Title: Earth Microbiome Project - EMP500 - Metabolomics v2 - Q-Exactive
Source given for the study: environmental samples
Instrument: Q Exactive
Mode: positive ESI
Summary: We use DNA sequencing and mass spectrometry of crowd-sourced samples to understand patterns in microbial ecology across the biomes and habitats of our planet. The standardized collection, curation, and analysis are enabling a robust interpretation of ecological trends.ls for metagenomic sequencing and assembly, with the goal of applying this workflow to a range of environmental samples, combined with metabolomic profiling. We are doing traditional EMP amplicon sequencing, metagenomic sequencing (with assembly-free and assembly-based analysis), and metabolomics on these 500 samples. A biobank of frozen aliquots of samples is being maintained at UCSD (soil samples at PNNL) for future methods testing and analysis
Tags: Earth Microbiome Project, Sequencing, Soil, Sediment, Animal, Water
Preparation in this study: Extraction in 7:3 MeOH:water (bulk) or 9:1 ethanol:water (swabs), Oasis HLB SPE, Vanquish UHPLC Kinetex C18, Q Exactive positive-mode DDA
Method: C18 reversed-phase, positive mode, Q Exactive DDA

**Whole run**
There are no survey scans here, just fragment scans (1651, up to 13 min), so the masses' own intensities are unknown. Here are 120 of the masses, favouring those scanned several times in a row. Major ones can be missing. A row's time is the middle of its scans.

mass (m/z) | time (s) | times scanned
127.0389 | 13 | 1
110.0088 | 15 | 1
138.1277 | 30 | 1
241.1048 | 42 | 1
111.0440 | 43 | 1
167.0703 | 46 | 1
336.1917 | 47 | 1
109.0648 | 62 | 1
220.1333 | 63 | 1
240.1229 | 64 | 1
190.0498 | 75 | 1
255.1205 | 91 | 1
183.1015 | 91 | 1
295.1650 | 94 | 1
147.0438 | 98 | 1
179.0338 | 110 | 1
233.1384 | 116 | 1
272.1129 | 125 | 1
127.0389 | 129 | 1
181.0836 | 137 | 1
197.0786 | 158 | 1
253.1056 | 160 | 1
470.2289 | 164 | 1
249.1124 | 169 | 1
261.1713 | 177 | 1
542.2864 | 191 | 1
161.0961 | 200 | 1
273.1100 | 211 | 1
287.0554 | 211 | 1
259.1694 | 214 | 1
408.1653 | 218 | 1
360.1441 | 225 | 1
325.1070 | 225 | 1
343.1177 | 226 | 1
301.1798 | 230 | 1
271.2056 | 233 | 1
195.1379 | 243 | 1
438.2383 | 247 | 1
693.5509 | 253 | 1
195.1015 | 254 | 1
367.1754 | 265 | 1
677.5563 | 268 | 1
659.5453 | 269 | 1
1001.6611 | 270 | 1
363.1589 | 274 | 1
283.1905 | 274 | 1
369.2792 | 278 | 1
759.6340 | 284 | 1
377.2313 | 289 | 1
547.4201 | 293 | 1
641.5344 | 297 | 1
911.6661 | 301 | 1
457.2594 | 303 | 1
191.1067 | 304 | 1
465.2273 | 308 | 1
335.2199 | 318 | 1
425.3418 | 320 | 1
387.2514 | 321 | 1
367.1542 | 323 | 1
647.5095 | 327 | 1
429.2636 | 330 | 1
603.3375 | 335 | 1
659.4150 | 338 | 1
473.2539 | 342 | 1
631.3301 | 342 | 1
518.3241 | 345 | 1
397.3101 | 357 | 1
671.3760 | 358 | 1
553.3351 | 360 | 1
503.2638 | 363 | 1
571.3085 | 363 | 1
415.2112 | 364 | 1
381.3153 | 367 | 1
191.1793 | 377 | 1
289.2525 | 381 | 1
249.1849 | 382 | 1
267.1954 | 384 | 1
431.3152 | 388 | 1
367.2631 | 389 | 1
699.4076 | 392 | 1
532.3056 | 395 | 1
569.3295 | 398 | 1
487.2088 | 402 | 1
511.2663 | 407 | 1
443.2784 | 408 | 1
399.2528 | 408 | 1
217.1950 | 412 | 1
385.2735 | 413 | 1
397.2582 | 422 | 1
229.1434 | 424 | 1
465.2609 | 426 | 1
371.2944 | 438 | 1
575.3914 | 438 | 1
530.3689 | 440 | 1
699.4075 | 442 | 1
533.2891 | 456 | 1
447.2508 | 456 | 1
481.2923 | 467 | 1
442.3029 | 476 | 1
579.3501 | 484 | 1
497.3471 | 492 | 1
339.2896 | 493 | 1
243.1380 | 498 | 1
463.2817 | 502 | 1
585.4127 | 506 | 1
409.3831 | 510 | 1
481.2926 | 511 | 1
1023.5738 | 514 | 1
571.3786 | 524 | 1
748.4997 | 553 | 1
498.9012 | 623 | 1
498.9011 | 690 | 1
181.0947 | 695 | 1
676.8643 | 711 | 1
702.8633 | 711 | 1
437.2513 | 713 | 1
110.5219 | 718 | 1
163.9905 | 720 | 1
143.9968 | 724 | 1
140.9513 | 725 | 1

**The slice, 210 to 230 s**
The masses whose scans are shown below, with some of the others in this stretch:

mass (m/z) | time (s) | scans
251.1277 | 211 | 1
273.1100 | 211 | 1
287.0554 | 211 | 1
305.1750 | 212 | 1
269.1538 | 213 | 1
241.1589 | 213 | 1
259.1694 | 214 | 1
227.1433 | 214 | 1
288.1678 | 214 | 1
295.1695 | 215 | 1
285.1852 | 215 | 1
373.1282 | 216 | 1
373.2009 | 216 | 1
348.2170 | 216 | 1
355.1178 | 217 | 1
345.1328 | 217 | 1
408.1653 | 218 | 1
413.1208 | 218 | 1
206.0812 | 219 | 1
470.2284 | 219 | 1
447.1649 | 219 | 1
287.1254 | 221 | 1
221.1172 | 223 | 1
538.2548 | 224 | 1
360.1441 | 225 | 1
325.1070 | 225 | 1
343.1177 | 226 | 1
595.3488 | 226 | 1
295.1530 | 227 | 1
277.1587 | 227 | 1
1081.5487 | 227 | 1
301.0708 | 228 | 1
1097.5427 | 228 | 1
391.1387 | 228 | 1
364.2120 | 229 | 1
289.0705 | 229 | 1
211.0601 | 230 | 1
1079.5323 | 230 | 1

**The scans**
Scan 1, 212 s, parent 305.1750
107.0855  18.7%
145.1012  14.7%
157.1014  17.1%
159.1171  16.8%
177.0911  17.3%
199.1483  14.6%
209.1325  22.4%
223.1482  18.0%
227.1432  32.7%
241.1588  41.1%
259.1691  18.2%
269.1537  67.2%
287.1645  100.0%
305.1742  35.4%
Fragments: 287.1645 C18H23O3+, 269.1537 C18H21O2+, 241.1588 C17H21O+, 227.1432 C16H19O+. Ion formula C18H25O4+; adduct and structure open. (p = 1.00).
Chance of each structure for C18H24O4 [M+H]+: C=C1CCC(C2CC(=O)OC2=O)C(=O)CCC2C1CC2(C)C 10%; other 90%

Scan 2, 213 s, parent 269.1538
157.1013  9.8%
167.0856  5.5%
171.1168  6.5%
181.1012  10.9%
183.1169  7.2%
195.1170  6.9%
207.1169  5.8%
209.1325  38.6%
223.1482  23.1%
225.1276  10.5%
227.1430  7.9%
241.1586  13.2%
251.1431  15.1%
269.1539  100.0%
Assigned ions: 251.1431 C18H19O+, 241.1586 C17H21O+, 225.1276 C16H17O+, 223.1482 C17H19+, 209.1325 C16H17+, 181.1012 C14H13+. Ion formula C18H21O2+; adduct and structure open. (p = 0.99)

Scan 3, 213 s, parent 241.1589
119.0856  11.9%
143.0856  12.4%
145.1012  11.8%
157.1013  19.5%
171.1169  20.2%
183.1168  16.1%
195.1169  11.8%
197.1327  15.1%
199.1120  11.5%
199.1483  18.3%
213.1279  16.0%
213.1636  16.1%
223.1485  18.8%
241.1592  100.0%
Fragment formulas: 223.1485 C17H19+, 213.1636 C16H21+, 199.1483 C15H19+, 183.1168 C14H15+, 171.1169 C13H15+, 157.1013 C12H13+. Ion formula C17H21O+; adduct and structure open. (p = 1.00)

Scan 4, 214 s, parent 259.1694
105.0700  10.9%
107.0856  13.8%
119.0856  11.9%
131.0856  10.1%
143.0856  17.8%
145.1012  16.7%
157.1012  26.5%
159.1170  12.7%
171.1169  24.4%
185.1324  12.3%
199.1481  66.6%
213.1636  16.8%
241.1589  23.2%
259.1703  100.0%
Assigned product ions: 241.1589 C17H21O+, 199.1481 C15H19+, 171.1169 C13H15+, 157.1012 C12H13+. Ion formula C17H23O2+; adduct and structure open. (p = 1.00)

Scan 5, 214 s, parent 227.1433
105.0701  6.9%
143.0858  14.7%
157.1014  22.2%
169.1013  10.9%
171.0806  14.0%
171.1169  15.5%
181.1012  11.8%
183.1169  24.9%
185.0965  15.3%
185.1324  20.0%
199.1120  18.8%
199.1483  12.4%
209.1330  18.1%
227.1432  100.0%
Fragments: 185.1324 C14H17+, 183.1169 C14H15+, 157.1014 C12H13+. Ion formula C16H19O+; adduct and structure open. (p = 1.00)

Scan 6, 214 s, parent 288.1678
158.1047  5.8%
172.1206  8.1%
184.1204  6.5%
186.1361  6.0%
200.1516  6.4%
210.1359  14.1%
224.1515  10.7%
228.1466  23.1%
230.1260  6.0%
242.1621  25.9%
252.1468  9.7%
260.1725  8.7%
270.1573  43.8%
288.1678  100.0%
Precursor loses H2O to 270.1573, CH2O2 to 242.1621, C2H4O2 to 228.1466, CH2O2 + H2O to 224.1515. No confident formula. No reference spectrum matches.

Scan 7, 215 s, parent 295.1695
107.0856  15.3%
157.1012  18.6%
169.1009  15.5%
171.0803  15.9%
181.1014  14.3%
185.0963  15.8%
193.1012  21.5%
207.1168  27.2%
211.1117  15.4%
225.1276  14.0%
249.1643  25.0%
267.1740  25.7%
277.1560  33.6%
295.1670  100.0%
Precursor loses CO to 267.1740, CH2O2 to 249.1643. By mass alone: 169.1009 C13H13+, 157.1012 C12H13+, 107.0856 C8H11+. No confident formula. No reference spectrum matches.

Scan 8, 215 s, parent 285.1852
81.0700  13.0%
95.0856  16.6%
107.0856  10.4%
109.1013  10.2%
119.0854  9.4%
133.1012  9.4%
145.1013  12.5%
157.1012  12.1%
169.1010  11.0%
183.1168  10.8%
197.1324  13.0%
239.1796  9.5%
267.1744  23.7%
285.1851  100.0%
Assigned ions: 267.1744 C19H23O+, 197.1324 C15H17+, 95.0856 C7H11+, 81.0700 C6H9+. Ion formula C19H25O2+; adduct and structure open. (p = 1.00)

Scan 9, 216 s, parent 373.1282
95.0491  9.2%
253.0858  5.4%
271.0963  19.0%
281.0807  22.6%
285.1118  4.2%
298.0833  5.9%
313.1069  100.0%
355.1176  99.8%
Peaks explained: 355.1176 C20H19O6+, 313.1069 C18H17O5+, 281.0807 C17H13O4+, 271.0963 C16H15O4+. Ion formula C20H21O7+; adduct and structure open. (p = 0.98)

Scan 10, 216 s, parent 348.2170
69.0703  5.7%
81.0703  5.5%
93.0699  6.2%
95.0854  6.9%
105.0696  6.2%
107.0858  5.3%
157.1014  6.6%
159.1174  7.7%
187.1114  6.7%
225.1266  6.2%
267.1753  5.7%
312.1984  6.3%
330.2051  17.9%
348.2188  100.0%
Assigned ions: 187.1114 C13H15O+, 157.1014 C12H13+, 95.0854 C7H11+. Ion formula C20H30NO4+; adduct and structure open. (p = 0.99)

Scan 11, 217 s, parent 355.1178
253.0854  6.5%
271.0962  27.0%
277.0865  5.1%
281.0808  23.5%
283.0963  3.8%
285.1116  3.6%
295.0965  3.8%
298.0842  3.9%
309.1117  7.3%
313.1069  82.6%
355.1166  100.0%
Fragments: 313.1069 C18H17O5+, 281.0808 C17H13O4+, 271.0962 C16H15O4+. Ion formula C20H19O6+; adduct and structure open. (p = 1.00)

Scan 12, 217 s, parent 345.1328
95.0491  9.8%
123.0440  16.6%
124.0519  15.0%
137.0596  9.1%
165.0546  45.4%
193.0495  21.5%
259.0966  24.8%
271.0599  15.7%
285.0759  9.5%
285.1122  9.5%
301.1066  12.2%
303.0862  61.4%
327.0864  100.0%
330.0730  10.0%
Probably not a sample metabolite as such: calcium adduct ion, CaC13H25N2O6+. (p = 0.67)

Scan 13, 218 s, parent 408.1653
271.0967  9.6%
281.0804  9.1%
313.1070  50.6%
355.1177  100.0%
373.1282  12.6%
Peaks explained: 373.1282 C20H21O7+, 355.1177 C20H19O6+, 313.1070 C18H17O5+. Likely formula C20H22O8 ([M+NH4]+, ion C20H26NO8+). (p = 0.98).
Chance of each structure for C20H22O8 [M+NH4]+: COc1cc(CCC(=O)O)cc(-c2cc(CCC(=O)O)cc(OC)c2O)c1O 19%; other 81%

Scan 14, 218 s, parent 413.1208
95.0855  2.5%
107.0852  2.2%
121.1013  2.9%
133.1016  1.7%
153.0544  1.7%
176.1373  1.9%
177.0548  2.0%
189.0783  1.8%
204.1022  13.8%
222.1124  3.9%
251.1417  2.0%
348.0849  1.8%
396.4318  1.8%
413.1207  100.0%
Elutes with scan 13, and the two masses fit one molecule, C20H22O8, as [M+NH4]+ there and [M+Na]+ here. That would make the ion C20H22NaO8+.

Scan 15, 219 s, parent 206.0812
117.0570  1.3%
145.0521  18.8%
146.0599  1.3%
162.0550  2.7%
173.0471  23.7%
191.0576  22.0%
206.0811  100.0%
Likely formula C11H11NO3 ([M+H]+, ion C11H12NO3+). (p = 0.97)

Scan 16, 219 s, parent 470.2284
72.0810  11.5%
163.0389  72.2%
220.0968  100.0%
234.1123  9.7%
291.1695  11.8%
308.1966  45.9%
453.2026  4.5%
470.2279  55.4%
Assigned product ions: 308.1966 C16H26N3O3+, 220.0968 C12H14NO3+, 163.0389 C9H7O3+. Tentatively NCCCN(CCCCNC(=O)C=Cc1ccc(O)c(O)c1)C(=O)C=Cc1ccc(O)c(O)c1 or a related isomer (C25H31N3O6, [M+H]+). (p = 0.52)

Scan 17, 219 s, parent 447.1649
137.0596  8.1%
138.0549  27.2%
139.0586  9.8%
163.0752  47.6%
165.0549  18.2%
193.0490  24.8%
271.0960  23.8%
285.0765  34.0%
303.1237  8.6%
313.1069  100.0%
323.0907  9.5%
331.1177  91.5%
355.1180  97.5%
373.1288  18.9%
Tentative composition C23H27O9+. (p = 0.84)

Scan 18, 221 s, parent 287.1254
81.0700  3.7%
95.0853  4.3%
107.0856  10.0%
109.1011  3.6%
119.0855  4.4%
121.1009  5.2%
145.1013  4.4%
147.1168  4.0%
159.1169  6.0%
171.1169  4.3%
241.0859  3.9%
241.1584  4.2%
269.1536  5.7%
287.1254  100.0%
Peaks explained: 171.1169 C13H15+, 147.1168 C11H15+, 119.0855 C9H11+, 107.0856 C8H11+, 95.0853 C7H11+, 81.0700 C6H9+. Tentative composition C15H20NaO4+. (p = 0.82)

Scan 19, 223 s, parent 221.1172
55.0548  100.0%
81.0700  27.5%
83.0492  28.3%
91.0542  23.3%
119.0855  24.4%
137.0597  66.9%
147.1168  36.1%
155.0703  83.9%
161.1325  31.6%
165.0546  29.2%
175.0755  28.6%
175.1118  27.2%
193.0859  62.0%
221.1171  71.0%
Assigned product ions: 155.0703 C8H11O3+, 55.0548 C4H7+. Ion formula C13H17O3+; adduct and structure open. (p = 1.00)

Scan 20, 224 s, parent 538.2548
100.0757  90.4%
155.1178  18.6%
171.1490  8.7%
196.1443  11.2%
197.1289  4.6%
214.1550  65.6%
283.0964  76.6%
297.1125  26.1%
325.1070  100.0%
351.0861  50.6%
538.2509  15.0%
By mass alone: 171.1490 C9H19N2O+, 155.1178 C8H15N2O+, 100.0757 C5H10NO+. Candidate ion formulas, none certain: C29H36N3O7+, score 0.41. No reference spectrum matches.

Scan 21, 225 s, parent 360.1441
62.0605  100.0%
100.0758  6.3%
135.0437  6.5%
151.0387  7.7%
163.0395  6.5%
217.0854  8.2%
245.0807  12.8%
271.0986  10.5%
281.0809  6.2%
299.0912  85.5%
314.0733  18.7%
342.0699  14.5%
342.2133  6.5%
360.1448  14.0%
Ion formula C19H22NO6+; adduct and structure open. Another ion of the same compound would help confirm this. (p = 0.95)

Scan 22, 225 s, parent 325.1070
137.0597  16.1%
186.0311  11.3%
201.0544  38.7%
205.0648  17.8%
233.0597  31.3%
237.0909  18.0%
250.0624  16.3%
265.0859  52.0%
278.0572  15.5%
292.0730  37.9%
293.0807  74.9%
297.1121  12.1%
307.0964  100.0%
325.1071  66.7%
Assigned ions: 307.0964 C19H15O4+, 293.0807 C18H13O4+, 265.0859 C17H13O3+. Ion formula C19H17O5+; adduct and structure open. (p = 1.00)

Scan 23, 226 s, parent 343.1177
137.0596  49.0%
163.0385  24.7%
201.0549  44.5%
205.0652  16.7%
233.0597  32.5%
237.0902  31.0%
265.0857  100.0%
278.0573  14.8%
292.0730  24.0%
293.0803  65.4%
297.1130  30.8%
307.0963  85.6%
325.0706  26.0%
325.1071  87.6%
Fragments: 325.1071 C19H17O5+, 307.0963 C19H15O4+, 293.0803 C18H13O4+, 265.0857 C17H13O3+, 201.0549 C12H9O3+, 137.0596 C8H9O2+. Ion formula C19H19O6+; adduct and structure open. (p = 1.00)

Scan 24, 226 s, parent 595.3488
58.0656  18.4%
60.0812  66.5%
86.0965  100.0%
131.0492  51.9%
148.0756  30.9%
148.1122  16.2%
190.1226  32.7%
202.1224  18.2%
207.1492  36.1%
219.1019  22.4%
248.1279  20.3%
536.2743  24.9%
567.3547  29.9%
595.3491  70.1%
Precursor loses CO to 567.3547, C3H9N to 536.2743. By mass alone: 148.1122 C10H14N+, 86.0965 C5H12N+, 60.0812 C3H10N+, 58.0656 C3H8N+. Candidate ion formulas, none certain: C33H47N4O6+, score 0.28. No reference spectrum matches.

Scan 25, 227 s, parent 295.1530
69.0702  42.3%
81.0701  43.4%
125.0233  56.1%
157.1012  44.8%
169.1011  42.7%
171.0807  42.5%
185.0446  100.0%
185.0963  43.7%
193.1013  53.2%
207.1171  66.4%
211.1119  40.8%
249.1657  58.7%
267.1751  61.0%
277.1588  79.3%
By mass alone: 169.1011 C13H13+, 157.1012 C12H13+, 125.0233 C6H5O3+, 81.0701 C6H9+, 69.0702 C5H9+. No confident formula. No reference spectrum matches.

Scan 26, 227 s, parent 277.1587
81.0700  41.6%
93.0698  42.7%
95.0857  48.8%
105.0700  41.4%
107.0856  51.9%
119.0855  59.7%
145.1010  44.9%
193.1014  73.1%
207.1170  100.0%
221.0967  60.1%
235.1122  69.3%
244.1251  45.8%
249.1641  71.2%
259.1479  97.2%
Assigned product ions: 259.1479 C20H19+, 249.1641 C19H21+, 235.1122 C17H15O+, 221.0967 C16H13O+, 207.1170 C16H15+, 193.1014 C15H13+. Ion formula C20H21O+; adduct and structure open. (p = 0.91)

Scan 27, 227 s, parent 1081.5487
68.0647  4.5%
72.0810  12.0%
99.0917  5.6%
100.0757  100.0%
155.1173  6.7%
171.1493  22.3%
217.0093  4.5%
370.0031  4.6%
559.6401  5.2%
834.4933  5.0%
By mass alone: 171.1493 C9H19N2O+, 100.0757 C5H10NO+, 99.0917 C5H11N2+, 72.0810 C4H10N+. No confident formula. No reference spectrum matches.

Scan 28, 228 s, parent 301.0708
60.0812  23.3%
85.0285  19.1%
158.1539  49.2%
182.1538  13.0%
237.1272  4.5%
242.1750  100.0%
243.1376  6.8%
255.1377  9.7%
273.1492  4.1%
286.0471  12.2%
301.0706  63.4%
Tentative composition C16H13O6+. Much of the strong signal is not assigned to this ion.

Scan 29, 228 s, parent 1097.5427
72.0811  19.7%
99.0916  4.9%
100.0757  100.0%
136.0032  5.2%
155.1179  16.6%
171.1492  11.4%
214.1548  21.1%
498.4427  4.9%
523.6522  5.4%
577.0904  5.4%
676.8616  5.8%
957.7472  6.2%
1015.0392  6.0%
By mass alone: 171.1492 C9H19N2O+, 155.1179 C8H15N2O+, 100.0757 C5H10NO+, 72.0811 C4H10N+. No confident formula. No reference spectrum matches.

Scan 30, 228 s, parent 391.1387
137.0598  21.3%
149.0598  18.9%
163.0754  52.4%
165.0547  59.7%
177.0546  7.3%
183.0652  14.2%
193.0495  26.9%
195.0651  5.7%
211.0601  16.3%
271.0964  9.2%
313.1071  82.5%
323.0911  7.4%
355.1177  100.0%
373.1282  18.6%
Fragments: 355.1177 C20H19O6+, 313.1071 C18H17O5+, 193.0495 C10H9O4+, 165.0547 C9H9O3+, 163.0754 C10H11O2+, 137.0598 C8H9O2+. Likely formula C20H22O8 ([M+H]+, ion C20H23O8+). (p = 0.75)

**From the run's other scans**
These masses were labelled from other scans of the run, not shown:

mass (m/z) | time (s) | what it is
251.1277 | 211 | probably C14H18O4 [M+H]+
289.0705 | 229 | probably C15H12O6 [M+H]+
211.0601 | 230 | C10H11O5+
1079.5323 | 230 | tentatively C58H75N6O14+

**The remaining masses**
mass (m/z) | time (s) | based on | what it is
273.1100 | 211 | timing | probably [M+Na]+ of the molecule that gives 251.1277 (C14H18O4)
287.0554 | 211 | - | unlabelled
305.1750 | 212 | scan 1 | C18H25O4+
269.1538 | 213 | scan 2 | C18H21O2+
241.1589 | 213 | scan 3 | C17H21O+
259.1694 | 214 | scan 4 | C17H23O2+
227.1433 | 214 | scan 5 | C16H19O+
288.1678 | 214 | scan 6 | unlabelled
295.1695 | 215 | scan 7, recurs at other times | unlabelled (perhaps background, or a peak's tail)
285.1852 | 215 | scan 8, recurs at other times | C19H25O2+ (perhaps background, or a peak's tail)
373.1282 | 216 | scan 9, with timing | probably [M+H-H2O]+ of the molecule that gives 408.1653 (C20H22O8)
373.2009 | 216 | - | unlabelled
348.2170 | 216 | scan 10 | C20H30NO4+
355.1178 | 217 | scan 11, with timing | probably [M+H-2H2O]+ of the molecule that gives 408.1653 (C20H22O8)
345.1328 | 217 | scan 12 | probably a calcium adduct ion
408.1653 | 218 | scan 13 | probably C20H22O8 [M+NH4]+
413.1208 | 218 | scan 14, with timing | probably [M+Na]+ of the molecule that gives 408.1653 (C20H22O8)
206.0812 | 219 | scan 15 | probably C11H11NO3 [M+H]+
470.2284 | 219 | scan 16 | tentatively NCCCN(CCCCNC(=O)C=Cc1ccc(O)c(O)c1)C(=O)C=Cc1ccc(O)c(O)c1 or an isomer, C25H31N3O6 [M+H]+
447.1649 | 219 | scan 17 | tentatively C23H27O9+
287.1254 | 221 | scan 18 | tentatively C15H20NaO4+
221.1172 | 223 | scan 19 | C13H17O3+
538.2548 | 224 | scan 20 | unlabelled
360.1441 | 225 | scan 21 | probably C19H22NO6+
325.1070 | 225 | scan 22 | C19H17O5+
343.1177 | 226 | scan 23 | C19H19O6+
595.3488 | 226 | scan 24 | unlabelled
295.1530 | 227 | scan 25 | unlabelled
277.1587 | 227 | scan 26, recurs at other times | C20H21O+ (perhaps background, or a peak's tail)
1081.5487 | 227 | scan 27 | unlabelled
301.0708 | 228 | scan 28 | tentatively C16H13O6+ (the spectrum may be mixed)
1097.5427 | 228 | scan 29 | unlabelled
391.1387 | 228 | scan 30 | probably C20H22O8 [M+H]+
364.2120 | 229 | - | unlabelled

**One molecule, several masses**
- At 211 s, 2 masses probably come from one molecule, C14H18O4: 251.1277 [M+H]+ and 273.1100 [M+Na]+.
- At 218 s, 4 masses probably come from one molecule, C20H22O8: 408.1653 [M+NH4]+, 413.1208 [M+Na]+, 373.1282 [M+H-H2O]+ and 355.1178 [M+H-2H2O]+.